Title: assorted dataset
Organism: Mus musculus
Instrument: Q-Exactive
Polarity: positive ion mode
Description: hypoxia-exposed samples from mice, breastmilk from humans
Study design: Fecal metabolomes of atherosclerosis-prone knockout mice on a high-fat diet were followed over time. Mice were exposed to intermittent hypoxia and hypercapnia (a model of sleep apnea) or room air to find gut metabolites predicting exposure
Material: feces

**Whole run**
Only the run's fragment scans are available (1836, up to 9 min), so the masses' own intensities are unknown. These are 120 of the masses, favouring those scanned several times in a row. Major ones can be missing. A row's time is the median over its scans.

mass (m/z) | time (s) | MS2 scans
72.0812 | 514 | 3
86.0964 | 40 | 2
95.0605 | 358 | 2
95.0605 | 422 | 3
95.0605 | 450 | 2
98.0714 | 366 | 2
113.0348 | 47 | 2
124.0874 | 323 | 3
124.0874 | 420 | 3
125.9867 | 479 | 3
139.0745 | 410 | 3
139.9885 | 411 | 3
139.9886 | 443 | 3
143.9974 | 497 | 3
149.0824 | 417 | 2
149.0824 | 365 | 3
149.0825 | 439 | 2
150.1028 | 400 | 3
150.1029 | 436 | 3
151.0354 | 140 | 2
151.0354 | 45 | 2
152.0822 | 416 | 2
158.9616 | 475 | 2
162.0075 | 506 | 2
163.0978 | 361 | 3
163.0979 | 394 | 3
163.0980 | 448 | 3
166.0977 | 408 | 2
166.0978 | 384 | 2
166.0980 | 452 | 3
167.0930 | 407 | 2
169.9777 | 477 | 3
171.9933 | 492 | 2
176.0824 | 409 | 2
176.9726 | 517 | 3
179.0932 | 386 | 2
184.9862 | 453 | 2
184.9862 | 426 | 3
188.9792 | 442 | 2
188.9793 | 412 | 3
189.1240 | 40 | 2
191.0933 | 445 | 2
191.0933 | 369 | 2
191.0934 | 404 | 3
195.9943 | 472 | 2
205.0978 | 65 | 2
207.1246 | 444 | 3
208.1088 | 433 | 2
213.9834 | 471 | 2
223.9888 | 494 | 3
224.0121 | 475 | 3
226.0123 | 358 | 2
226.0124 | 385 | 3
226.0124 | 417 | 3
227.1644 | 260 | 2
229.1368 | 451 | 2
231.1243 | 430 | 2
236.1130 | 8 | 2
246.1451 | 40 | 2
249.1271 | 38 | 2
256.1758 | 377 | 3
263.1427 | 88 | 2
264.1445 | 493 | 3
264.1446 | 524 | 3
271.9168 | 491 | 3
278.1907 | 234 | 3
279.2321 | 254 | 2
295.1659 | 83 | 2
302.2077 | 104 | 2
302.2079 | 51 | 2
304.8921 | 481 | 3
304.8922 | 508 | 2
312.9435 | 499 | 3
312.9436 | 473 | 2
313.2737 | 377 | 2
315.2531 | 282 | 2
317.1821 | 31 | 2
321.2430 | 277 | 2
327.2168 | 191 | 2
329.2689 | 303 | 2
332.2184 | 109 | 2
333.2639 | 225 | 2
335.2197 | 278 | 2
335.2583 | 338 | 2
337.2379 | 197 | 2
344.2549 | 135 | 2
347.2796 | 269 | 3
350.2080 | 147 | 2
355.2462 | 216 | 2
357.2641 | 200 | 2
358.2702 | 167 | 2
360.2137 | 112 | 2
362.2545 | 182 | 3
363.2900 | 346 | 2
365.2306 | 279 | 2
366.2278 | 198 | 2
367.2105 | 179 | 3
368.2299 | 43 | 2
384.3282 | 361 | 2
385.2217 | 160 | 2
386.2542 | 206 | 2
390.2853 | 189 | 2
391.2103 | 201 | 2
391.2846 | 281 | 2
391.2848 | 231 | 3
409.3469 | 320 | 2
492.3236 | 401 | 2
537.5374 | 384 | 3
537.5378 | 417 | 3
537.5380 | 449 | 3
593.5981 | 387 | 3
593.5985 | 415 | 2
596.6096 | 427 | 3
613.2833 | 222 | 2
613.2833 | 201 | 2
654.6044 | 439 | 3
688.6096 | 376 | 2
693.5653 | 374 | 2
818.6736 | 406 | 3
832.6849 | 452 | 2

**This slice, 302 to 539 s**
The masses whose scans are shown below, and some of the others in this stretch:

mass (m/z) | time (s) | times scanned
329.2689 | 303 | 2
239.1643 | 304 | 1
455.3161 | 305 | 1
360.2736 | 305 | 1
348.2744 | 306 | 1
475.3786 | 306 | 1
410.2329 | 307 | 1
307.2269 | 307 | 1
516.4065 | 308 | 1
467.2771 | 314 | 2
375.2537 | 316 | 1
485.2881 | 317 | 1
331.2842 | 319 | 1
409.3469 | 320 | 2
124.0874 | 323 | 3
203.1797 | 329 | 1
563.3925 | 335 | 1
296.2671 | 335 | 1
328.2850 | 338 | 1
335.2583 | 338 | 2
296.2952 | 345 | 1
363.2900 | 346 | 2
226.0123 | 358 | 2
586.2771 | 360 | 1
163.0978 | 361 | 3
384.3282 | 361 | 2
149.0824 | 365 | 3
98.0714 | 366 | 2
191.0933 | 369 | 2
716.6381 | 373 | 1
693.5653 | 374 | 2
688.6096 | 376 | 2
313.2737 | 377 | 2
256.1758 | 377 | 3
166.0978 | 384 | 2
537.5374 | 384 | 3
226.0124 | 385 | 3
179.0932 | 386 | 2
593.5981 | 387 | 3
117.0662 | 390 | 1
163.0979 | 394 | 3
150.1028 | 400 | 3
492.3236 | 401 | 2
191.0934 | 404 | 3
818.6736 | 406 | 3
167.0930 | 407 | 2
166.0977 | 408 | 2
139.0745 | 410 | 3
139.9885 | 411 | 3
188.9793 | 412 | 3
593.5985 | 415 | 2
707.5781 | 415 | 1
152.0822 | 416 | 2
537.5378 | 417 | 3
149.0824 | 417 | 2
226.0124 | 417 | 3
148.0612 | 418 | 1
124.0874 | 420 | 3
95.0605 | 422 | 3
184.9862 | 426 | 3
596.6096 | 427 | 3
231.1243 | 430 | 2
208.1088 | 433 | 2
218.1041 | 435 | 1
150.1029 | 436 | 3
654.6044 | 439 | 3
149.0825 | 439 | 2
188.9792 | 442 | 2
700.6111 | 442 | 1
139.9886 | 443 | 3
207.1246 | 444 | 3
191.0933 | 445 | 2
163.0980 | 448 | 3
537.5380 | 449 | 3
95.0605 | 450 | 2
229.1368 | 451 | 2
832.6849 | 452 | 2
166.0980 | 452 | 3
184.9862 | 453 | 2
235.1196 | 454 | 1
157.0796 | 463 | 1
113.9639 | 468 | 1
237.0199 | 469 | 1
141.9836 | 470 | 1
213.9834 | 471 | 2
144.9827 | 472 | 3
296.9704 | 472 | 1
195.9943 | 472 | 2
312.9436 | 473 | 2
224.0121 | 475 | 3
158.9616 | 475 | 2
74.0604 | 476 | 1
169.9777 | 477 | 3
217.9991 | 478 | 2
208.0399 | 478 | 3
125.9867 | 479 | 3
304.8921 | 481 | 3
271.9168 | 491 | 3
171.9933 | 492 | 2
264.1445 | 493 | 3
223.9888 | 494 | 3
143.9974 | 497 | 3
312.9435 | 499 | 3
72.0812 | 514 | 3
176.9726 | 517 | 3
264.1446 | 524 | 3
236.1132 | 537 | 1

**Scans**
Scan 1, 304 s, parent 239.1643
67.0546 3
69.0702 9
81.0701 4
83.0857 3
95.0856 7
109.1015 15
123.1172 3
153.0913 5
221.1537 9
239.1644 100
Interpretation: The ion is C14H23O3+.
Fragment ions:
  67.0546 C5H7+
  69.0702 C5H9+
  81.0701 C6H9+
  83.0857 C6H11+
  95.0856 C7H11+
  109.1015 C8H13+
  123.1172 C9H15+
  153.0913 C9H13O2+ loss of C5H10O
  221.1537 C14H21O2+ loss of H2O
  239.1644 C14H23O3+ precursor

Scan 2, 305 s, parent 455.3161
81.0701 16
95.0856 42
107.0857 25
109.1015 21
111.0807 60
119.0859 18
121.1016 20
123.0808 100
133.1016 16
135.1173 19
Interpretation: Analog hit: enoxolone | CC1(C(=O)O)CCC2(C)CCC3(C)C(=CC(=O)C4C5(C)CCC(O)C(C)(C)C5CCC43C)C2C1 | [M+H-H2O]+ | delta +1.9793 | +O -CH2. Ion formula C29H43O4+. The formula is firmer than the structure.
Fragment ions:
  81.0701 C6H9+
  95.0856 C7H11+
  107.0857 C8H11+
  109.1015 C8H13+
  111.0807 C7H11O+
  119.0859 C9H11+
  121.1016 C9H13+
  123.0808 C8H11O+
  133.1016 C10H13+
  135.1173 C10H15+

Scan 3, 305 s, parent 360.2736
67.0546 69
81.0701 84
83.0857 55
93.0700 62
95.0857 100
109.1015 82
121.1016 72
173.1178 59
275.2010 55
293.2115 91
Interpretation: A weak lead: FA 18:2;O3 methyl ester, C19H34O5, [M+NH4]+.
Fragment ions:
  67.0546 C5H7+
  81.0701 C6H9+
  83.0857 C6H11+
  93.0700 C7H9+
  95.0857 C7H11+
  109.1015 C8H13+
  121.1016 C9H13+
  173.1178 C9H17O3+
  275.2010 C18H27O2+
  293.2115 C18H29O3+

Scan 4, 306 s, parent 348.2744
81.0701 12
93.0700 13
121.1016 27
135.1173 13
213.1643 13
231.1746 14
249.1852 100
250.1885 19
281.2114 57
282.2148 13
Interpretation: Likely formula C18H34O5 ([M+NH4]+, ion C18H38NO5+). Likely class: Fatty Acyls.
Structure candidates for C18H34O5 [M+NH4]+, most likely first:
  COC(=O)CCCCCCCC(O)CCCCCCC(=O)OC (in silico), p=11%
  COC(=O)CCCCCCCCC(O)CCCCCC(=O)OC (in silico), p=3%
  something else, p=86%
Fragment ions:
  81.0701 C6H9+
  93.0700 C7H9+
  121.1016 C9H13+
  135.1173 C10H15+
  231.1746 C16H23O+
  249.1852 C16H25O2+
  281.2114 C17H29O3+

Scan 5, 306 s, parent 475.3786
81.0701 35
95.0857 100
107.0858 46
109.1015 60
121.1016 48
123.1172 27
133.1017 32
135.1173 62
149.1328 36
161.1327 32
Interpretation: The ion is C30H51O4+. Likely class: Prenol lipids.
Fragment ions:
  81.0701 C6H9+
  95.0857 C7H11+
  107.0858 C8H11+
  109.1015 C8H13+
  121.1016 C9H13+
  123.1172 C9H15+
  133.1017 C10H13+
  135.1173 C10H15+
  149.1328 C11H17+
  161.1327 C12H17+

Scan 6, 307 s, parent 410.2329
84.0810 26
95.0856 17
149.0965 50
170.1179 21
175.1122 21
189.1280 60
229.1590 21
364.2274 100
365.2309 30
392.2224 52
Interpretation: The ion is C25H32NO4+.
Fragment ions:
  84.0810 C5H10N+
  95.0856 C7H11+
  149.0965 C10H13O+
  170.1179 C9H16NO2+
  175.1122 C12H15O+
  189.1280 C13H17O+
  229.1590 C16H21O+
  364.2274 C24H30NO2+ loss of CH2O2
  392.2224 C25H30NO3+ loss of H2O

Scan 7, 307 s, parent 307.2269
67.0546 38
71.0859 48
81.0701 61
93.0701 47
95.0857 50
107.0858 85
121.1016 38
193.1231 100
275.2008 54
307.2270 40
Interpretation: Elutes with scan 3, and together they fit one molecule, C19H34O5, as [M+NH4]+ there and [M+H-2H2O]+ here. That would make the ion C19H31O3+.
Fragment ions:
  67.0546 C5H7+
  81.0701 C6H9+
  93.0701 C7H9+
  95.0857 C7H11+
  107.0858 C8H11+
  121.1016 C9H13+
  275.2008 C18H27O2+ loss of CH4O
  307.2270 C19H31O3+ precursor

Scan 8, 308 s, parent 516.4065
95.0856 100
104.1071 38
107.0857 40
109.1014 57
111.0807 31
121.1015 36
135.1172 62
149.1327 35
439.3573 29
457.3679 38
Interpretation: Ion formula probably C32H54NO4+. Another ion of the same compound would help confirm this.
Fragment ions:
  95.0856 C7H11+
  104.1071 C5H14NO+
  107.0857 C8H11+
  109.1014 C8H13+
  111.0807 C7H11O+
  121.1015 C9H13+
  135.1172 C10H15+
  149.1327 C11H17+
  439.3573 C30H47O2+ loss of C2H7NO2
  457.3679 C30H49O3+ loss of C2H5NO

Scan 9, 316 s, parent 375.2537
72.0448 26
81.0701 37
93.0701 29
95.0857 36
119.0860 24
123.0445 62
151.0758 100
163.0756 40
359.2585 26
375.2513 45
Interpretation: Likely formula C23H34O4 ([M+H]+, ion C23H35O4+).
Structure candidates for C23H34O4 [M+H]+, most likely first:
  CC(=CCCC1(C)CCc2cc(O)c(C)c(C)c2O1)CCCC(C)C(=O)O, p=10%
  something else, p=90%
Fragment ions:
  81.0701 C6H9+
  93.0701 C7H9+
  95.0857 C7H11+
  119.0860 C9H11+
  123.0445 C7H7O2+
  151.0758 C9H11O2+
  163.0756 C10H11O2+
  375.2513 C23H35O4+ precursor

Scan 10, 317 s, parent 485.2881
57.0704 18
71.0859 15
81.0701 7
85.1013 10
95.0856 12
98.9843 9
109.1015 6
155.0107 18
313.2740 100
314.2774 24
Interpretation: Level 3: C22H45O9P | [M+H]+ | LPG 16:0 or isomer. Class: lysophosphatidylglycerol.
Fragment ions:
  109.1015 C8H13+
  155.0107 C3H8O5P+
  313.2740 C19H37O3+

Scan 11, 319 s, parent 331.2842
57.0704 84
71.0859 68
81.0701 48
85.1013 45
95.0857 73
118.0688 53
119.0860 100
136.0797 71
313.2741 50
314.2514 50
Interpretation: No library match. No formula scored well. Losses from the precursor: H2O to 313.2741. Fragments with one fitting formula: 119.0860 C9H11+, 95.0857 C7H11+, 85.1013 C6H13+, 81.0701 C6H9+, 71.0859 C5H11+, 57.0704 C4H9+.

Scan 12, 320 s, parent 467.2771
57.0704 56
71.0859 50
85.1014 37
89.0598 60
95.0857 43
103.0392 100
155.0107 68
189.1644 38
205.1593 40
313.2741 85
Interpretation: Comes out with scan 10, and the two masses fit one molecule, C22H45O9P, as [M+H]+ there and [M+H-H2O]+ here. That would make the ion C22H44O8P+.
Fragment ions:
  57.0704 C4H9+
  71.0859 C5H11+
  85.1014 C6H13+
  89.0598 C4H9O2+
  95.0857 C7H11+
  103.0392 C4H7O3+
  155.0107 C3H8O5P+
  189.1644 C14H21+
  205.1593 C14H21O+
  313.2741 C19H37O3+

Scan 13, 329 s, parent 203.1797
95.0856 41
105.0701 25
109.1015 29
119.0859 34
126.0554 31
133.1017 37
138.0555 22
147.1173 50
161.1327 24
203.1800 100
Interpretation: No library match. No formula scored well. Losses from the precursor: C3H6 to 161.1327, C4H8 to 147.1173. Fragments with one fitting formula: 161.1327 C12H17+, 147.1173 C11H15+, 133.1017 C10H13+, 119.0859 C9H11+, 109.1015 C8H13+, 105.0701 C8H9+, 95.0856 C7H11+.

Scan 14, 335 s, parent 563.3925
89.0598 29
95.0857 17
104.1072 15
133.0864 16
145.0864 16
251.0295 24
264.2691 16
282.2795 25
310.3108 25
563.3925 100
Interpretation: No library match. No formula scored well. Fragments with one fitting formula: 145.0864 C7H13O3+, 133.0864 C6H13O3+, 104.1072 C5H14NO+, 95.0857 C7H11+, 89.0598 C4H9O2+. Commonly read as 133.0864 (polyethylene glycol unit), 104.1072 (choline), 89.0598 (polyethylene glycol unit), though other structures fit.

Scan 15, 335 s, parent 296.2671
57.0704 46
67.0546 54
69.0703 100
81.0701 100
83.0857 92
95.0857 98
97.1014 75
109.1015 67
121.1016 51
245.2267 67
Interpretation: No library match. No formula scored well. Fragments with one fitting formula: 95.0857 C7H11+, 83.0857 C6H11+, 81.0701 C6H9+, 69.0703 C5H9+, 67.0546 C5H7+, 57.0704 C4H9+.

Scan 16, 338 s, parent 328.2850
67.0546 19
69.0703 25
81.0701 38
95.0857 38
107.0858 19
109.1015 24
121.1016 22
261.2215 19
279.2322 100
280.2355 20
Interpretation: A weak lead: FA 18:2;O methyl ester, C19H34O3, [M+NH4]+.
Fragment ions:
  67.0546 C5H7+
  69.0703 C5H9+
  81.0701 C6H9+
  95.0857 C7H11+
  107.0858 C8H11+
  109.1015 C8H13+
  121.1016 C9H13+
  261.2215 C18H29O+
  279.2322 C18H31O2+

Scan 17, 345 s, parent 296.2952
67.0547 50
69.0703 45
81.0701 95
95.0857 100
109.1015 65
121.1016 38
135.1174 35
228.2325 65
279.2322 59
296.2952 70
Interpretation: Likely formula C19H37NO ([M+H]+, ion C19H38NO+).
Fragment ions:
  67.0547 C5H7+
  69.0703 C5H9+
  81.0701 C6H9+
  95.0857 C7H11+
  109.1015 C8H13+
  121.1016 C9H13+
  135.1174 C10H15+
  228.2325 C14H30NO+ loss of C5H8
  296.2952 C19H38NO+ precursor

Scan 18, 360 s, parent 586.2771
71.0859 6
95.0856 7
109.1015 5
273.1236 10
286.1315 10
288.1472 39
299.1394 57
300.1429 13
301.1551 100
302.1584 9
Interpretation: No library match. Ranked ion formulas (unconfirmed): C30H40N3O9+ 0.12. Fragments with one fitting formula: 109.1015 C8H13+, 95.0856 C7H11+, 71.0859 C5H11+.

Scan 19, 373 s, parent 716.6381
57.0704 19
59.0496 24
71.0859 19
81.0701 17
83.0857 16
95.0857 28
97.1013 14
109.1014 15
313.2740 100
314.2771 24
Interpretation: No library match. Ranked ion formulas (unconfirmed): C42H86NO7+ 0.53. Assuming C42H86NO7+: fragment formulas: 313.2740 C19H37O3+, 109.1014 C8H13+, 97.1013 C7H13+, 95.0857 C7H11+, 83.0857 C6H11+, 81.0701 C6H9+, 71.0859 C5H11+, 59.0496 C3H7O+, 57.0704 C4H9+.

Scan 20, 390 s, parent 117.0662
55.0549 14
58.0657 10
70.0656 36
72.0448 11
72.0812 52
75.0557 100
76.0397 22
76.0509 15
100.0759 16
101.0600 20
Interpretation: Likely formula C4H8N2O2 ([M+H]+, ion C4H9N2O2+).

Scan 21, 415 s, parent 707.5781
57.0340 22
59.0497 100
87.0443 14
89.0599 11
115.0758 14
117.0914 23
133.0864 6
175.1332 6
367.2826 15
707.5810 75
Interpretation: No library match. Ranked ion formulas (unconfirmed): C38H79N2O9+ 0.50. Fragments with one fitting formula: 133.0864 C6H13O3+, 117.0914 C6H13O2+, 115.0758 C6H11O2+, 89.0599 C4H9O2+, 87.0443 C4H7O2+, 59.0497 C3H7O+, 57.0340 C3H5O+.

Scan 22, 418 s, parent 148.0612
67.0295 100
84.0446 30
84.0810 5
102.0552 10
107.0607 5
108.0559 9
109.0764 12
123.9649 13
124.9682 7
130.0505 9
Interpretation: The ion is C5H10NO4+. Much of the strong signal is not assigned to this ion.

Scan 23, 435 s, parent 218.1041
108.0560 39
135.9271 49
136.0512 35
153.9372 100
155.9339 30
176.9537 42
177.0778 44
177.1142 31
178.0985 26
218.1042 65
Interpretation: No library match. No formula scored well. Fragments with one fitting formula: 108.0560 C5H6N3+.

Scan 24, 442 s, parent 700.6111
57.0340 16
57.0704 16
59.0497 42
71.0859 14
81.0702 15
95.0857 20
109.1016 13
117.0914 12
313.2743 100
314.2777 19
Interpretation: Likely formula C41H78O7 ([M+NH4]+, ion C41H82NO7+).
Fragment ions:
  57.0340 C3H5O+
  57.0704 C4H9+
  59.0497 C3H7O+
  71.0859 C5H11+
  81.0702 C6H9+
  95.0857 C7H11+
  109.1016 C8H13+
  117.0914 C6H13O2+
  313.2743 C19H37O3+

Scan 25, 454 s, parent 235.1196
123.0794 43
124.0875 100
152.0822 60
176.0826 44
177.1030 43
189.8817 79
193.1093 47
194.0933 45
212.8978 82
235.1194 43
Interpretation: Ion formula probably C11H15N4O2+.
Fragment ions:
  123.0794 C6H9N3+•
  124.0875 C6H10N3+
  152.0822 C7H10N3O+ loss of C4H5NO
  176.0826 C9H10N3O+ loss of C2H5NO
  177.1030 C10H13N2O+ loss of CH2N2O
  193.1093 C9H13N4O+ loss of C2H2O
  194.0933 C9H12N3O2+ loss of C2H3N
  235.1194 C11H15N4O2+ precursor

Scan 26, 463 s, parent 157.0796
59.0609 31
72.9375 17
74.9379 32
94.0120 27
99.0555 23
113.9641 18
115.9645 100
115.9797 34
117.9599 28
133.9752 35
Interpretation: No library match. No formula scored well. Fragments with one fitting formula: 59.0609 C2H7N2+.

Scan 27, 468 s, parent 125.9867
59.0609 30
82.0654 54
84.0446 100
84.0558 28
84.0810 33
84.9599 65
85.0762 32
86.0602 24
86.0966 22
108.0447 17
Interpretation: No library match. No formula scored well.

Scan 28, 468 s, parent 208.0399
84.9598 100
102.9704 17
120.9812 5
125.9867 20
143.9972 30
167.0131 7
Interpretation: Probably not a sample metabolite as such: calcium adduct ion, CaC7H10N3O2+.

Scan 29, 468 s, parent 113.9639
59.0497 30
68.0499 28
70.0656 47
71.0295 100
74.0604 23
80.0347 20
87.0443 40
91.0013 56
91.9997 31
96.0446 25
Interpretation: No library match. No formula scored well.

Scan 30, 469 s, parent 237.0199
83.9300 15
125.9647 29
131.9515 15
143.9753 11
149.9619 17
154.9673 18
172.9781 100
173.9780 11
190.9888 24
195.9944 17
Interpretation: Reads as inorganic or metal-containing ion.

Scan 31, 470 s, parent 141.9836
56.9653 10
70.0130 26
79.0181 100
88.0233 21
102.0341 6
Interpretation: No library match. No formula scored well. Fragments with one fitting formula: 79.0181 C5H3O+.

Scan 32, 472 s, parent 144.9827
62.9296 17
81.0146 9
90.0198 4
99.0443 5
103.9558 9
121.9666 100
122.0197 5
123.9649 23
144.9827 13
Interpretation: Reads as inorganic or metal-containing ion.

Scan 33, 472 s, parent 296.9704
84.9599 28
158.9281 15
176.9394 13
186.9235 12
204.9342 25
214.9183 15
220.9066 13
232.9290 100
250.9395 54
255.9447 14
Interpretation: Reads as inorganic or metal-containing ion.

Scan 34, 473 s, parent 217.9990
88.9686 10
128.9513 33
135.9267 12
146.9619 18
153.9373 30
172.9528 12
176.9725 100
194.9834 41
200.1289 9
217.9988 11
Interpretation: Reads as inorganic or metal-containing ion.

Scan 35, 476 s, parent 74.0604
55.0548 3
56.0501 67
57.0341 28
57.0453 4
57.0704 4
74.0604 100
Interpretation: Likely formula C3H7NO ([M+H]+, ion C3H8NO+).
Structure candidates for C3H7NO [M+H]+, most likely first:
  Aminoacetone, CC(=O)CN, p=42%
  Acetone oxime, CC(C)=NO, p=6%
  N-Methylacetamide, CNC(C)=O, p=3%
  3-Aminopropanal, NCCC=O, p=3%
  something else, p=46%
Fragment ions:
  56.0501 C3H6N+ loss of H2O
  57.0341 C3H5O+ loss of NH3
  74.0604 C3H8NO+ precursor

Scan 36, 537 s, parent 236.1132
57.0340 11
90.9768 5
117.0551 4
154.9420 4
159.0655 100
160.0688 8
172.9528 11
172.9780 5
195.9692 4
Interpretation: [M+NH4]+ of C9H14O6; a weak lead is triacetin, CC(=O)OCC(COC(C)=O)OC(C)=O or something close to it.
Structure candidates for C9H14O6 [M+NH4]+, most likely first:
  triacetin, CC(=O)OCC(COC(C)=O)OC(C)=O, p=44%
  something else, p=56%
Fragment ions:
  57.0340 C3H5O+
  117.0551 C5H9O3+
  159.0655 C7H11O4+ loss of C2H7NO2

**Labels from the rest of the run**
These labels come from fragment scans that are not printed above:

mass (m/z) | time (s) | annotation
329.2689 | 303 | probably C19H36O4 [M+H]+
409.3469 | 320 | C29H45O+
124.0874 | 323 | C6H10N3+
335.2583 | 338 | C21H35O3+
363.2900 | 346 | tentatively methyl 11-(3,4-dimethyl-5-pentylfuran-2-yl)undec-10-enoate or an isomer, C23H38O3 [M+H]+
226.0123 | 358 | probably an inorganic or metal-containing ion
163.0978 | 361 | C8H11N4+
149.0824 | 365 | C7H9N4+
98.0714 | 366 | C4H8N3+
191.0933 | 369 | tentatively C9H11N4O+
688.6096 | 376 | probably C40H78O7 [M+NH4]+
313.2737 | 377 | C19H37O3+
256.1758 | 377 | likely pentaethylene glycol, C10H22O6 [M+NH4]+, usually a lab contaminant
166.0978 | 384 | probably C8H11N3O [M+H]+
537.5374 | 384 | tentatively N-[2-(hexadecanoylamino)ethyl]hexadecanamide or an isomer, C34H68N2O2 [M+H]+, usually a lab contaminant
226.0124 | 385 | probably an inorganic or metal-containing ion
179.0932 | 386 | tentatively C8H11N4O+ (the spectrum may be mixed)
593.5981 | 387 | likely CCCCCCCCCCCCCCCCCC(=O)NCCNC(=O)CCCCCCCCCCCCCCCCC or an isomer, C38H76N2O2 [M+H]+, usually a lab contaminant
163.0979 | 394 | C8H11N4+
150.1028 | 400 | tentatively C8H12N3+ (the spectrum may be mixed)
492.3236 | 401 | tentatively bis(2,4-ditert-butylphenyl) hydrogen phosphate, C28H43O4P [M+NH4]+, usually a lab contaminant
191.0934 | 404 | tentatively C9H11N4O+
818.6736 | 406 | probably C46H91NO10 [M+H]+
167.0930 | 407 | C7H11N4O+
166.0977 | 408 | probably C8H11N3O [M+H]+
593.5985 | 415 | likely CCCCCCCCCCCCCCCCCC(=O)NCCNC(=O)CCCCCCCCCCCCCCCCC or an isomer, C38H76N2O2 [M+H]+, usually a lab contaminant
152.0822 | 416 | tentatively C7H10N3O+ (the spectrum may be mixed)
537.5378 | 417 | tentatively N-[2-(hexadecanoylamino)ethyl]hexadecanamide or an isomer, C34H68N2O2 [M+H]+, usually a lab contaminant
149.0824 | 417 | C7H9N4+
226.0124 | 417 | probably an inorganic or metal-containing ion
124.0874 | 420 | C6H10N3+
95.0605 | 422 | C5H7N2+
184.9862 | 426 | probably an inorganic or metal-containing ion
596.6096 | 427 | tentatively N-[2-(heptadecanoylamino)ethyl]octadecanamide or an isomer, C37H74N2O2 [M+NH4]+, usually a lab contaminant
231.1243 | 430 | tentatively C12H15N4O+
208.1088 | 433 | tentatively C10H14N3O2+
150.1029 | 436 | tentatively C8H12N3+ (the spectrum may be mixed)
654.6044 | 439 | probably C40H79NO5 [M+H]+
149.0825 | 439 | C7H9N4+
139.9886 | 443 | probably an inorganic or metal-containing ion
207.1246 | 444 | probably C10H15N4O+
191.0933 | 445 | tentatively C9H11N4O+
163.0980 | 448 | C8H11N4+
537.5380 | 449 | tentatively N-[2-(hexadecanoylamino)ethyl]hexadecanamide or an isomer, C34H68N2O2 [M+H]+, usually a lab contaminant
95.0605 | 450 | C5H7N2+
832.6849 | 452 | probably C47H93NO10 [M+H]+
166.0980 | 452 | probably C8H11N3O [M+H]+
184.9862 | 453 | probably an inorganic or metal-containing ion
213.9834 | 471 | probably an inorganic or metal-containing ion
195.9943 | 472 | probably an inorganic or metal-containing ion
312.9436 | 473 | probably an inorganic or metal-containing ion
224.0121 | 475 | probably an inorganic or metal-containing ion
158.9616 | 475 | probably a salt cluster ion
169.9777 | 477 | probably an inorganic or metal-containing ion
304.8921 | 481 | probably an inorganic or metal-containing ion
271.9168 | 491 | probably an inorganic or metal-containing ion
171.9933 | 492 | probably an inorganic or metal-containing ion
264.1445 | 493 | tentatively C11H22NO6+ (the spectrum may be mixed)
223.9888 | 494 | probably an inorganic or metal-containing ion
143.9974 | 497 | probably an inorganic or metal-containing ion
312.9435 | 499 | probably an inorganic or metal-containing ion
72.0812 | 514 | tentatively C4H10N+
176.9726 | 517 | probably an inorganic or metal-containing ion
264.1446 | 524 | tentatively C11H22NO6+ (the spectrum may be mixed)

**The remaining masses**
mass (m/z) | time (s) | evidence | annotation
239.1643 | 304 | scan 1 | C14H23O3+
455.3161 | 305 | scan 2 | C29H43O4+
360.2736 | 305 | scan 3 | tentatively FA 18:2;O3 methyl ester, C19H34O5 [M+NH4]+
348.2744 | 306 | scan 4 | probably C18H34O5 [M+NH4]+
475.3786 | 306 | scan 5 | C30H51O4+
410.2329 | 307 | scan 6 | C25H32NO4+
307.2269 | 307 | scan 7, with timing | probably [M+H-2H2O]+ of the molecule that gives 360.2736 (tentatively FA 18:2;O3 methyl ester)
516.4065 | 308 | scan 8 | tentatively C32H54NO4+
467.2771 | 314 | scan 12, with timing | probably [M+H-H2O]+ of the molecule that gives 485.2881 (tentatively LPG 16:0 or an isomer)
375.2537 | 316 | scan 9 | probably C23H34O4 [M+H]+
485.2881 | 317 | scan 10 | tentatively LPG 16:0 or an isomer, C22H45O9P [M+H]+
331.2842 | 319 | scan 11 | unknown
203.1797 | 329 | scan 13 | unknown
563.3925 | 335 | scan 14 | unknown
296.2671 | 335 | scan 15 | unknown
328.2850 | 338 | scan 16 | tentatively FA 18:2;O methyl ester, C19H34O3 [M+NH4]+
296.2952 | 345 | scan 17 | probably C19H37NO [M+H]+
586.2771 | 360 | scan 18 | unknown
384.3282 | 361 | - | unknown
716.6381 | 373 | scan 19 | unknown
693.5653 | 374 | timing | probably [M+Na]+ of the molecule that gives 688.6096 (C40H78O7)
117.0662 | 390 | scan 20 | probably C4H8N2O2 [M+H]+
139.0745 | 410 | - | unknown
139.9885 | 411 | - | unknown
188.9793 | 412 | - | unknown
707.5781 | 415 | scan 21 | unknown
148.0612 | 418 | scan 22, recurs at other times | probably C5H10NO4+ (the spectrum may be mixed) (perhaps background, or a peak's tail)
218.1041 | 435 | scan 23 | unknown
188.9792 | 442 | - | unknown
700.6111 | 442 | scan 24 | probably C41H78O7 [M+NH4]+
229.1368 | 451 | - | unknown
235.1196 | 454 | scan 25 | tentatively C11H15N4O2+
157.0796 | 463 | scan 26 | unknown
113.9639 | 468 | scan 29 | unknown
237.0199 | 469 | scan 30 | probably an inorganic or metal-containing ion
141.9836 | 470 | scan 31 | unknown
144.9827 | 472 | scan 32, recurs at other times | probably an inorganic or metal-containing ion (perhaps background, or a peak's tail)
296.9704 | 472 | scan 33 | probably an inorganic or metal-containing ion
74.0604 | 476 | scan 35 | probably C3H7NO [M+H]+
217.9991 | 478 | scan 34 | probably an inorganic or metal-containing ion
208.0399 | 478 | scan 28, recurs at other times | probably a calcium adduct ion (perhaps background, or a peak's tail)
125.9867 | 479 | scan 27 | unknown
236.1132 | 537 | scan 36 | tentatively triacetin or an isomer, C9H14O6 [M+NH4]+

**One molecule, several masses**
- At 305 s, 2 masses probably come from one molecule, tentatively FA 18:2;O3 methyl ester (C19H34O5): 360.2736 [M+NH4]+ and 307.2269 [M+H-2H2O]+.
- At 317 s, 2 masses probably come from one molecule, tentatively LPG 16:0 or an isomer (C22H45O9P): 485.2881 [M+H]+ and 467.2771 [M+H-H2O]+.
- At 376 s, 2 masses probably come from one molecule, C40H78O7: 688.6096 [M+NH4]+ and 693.5653 [M+Na]+.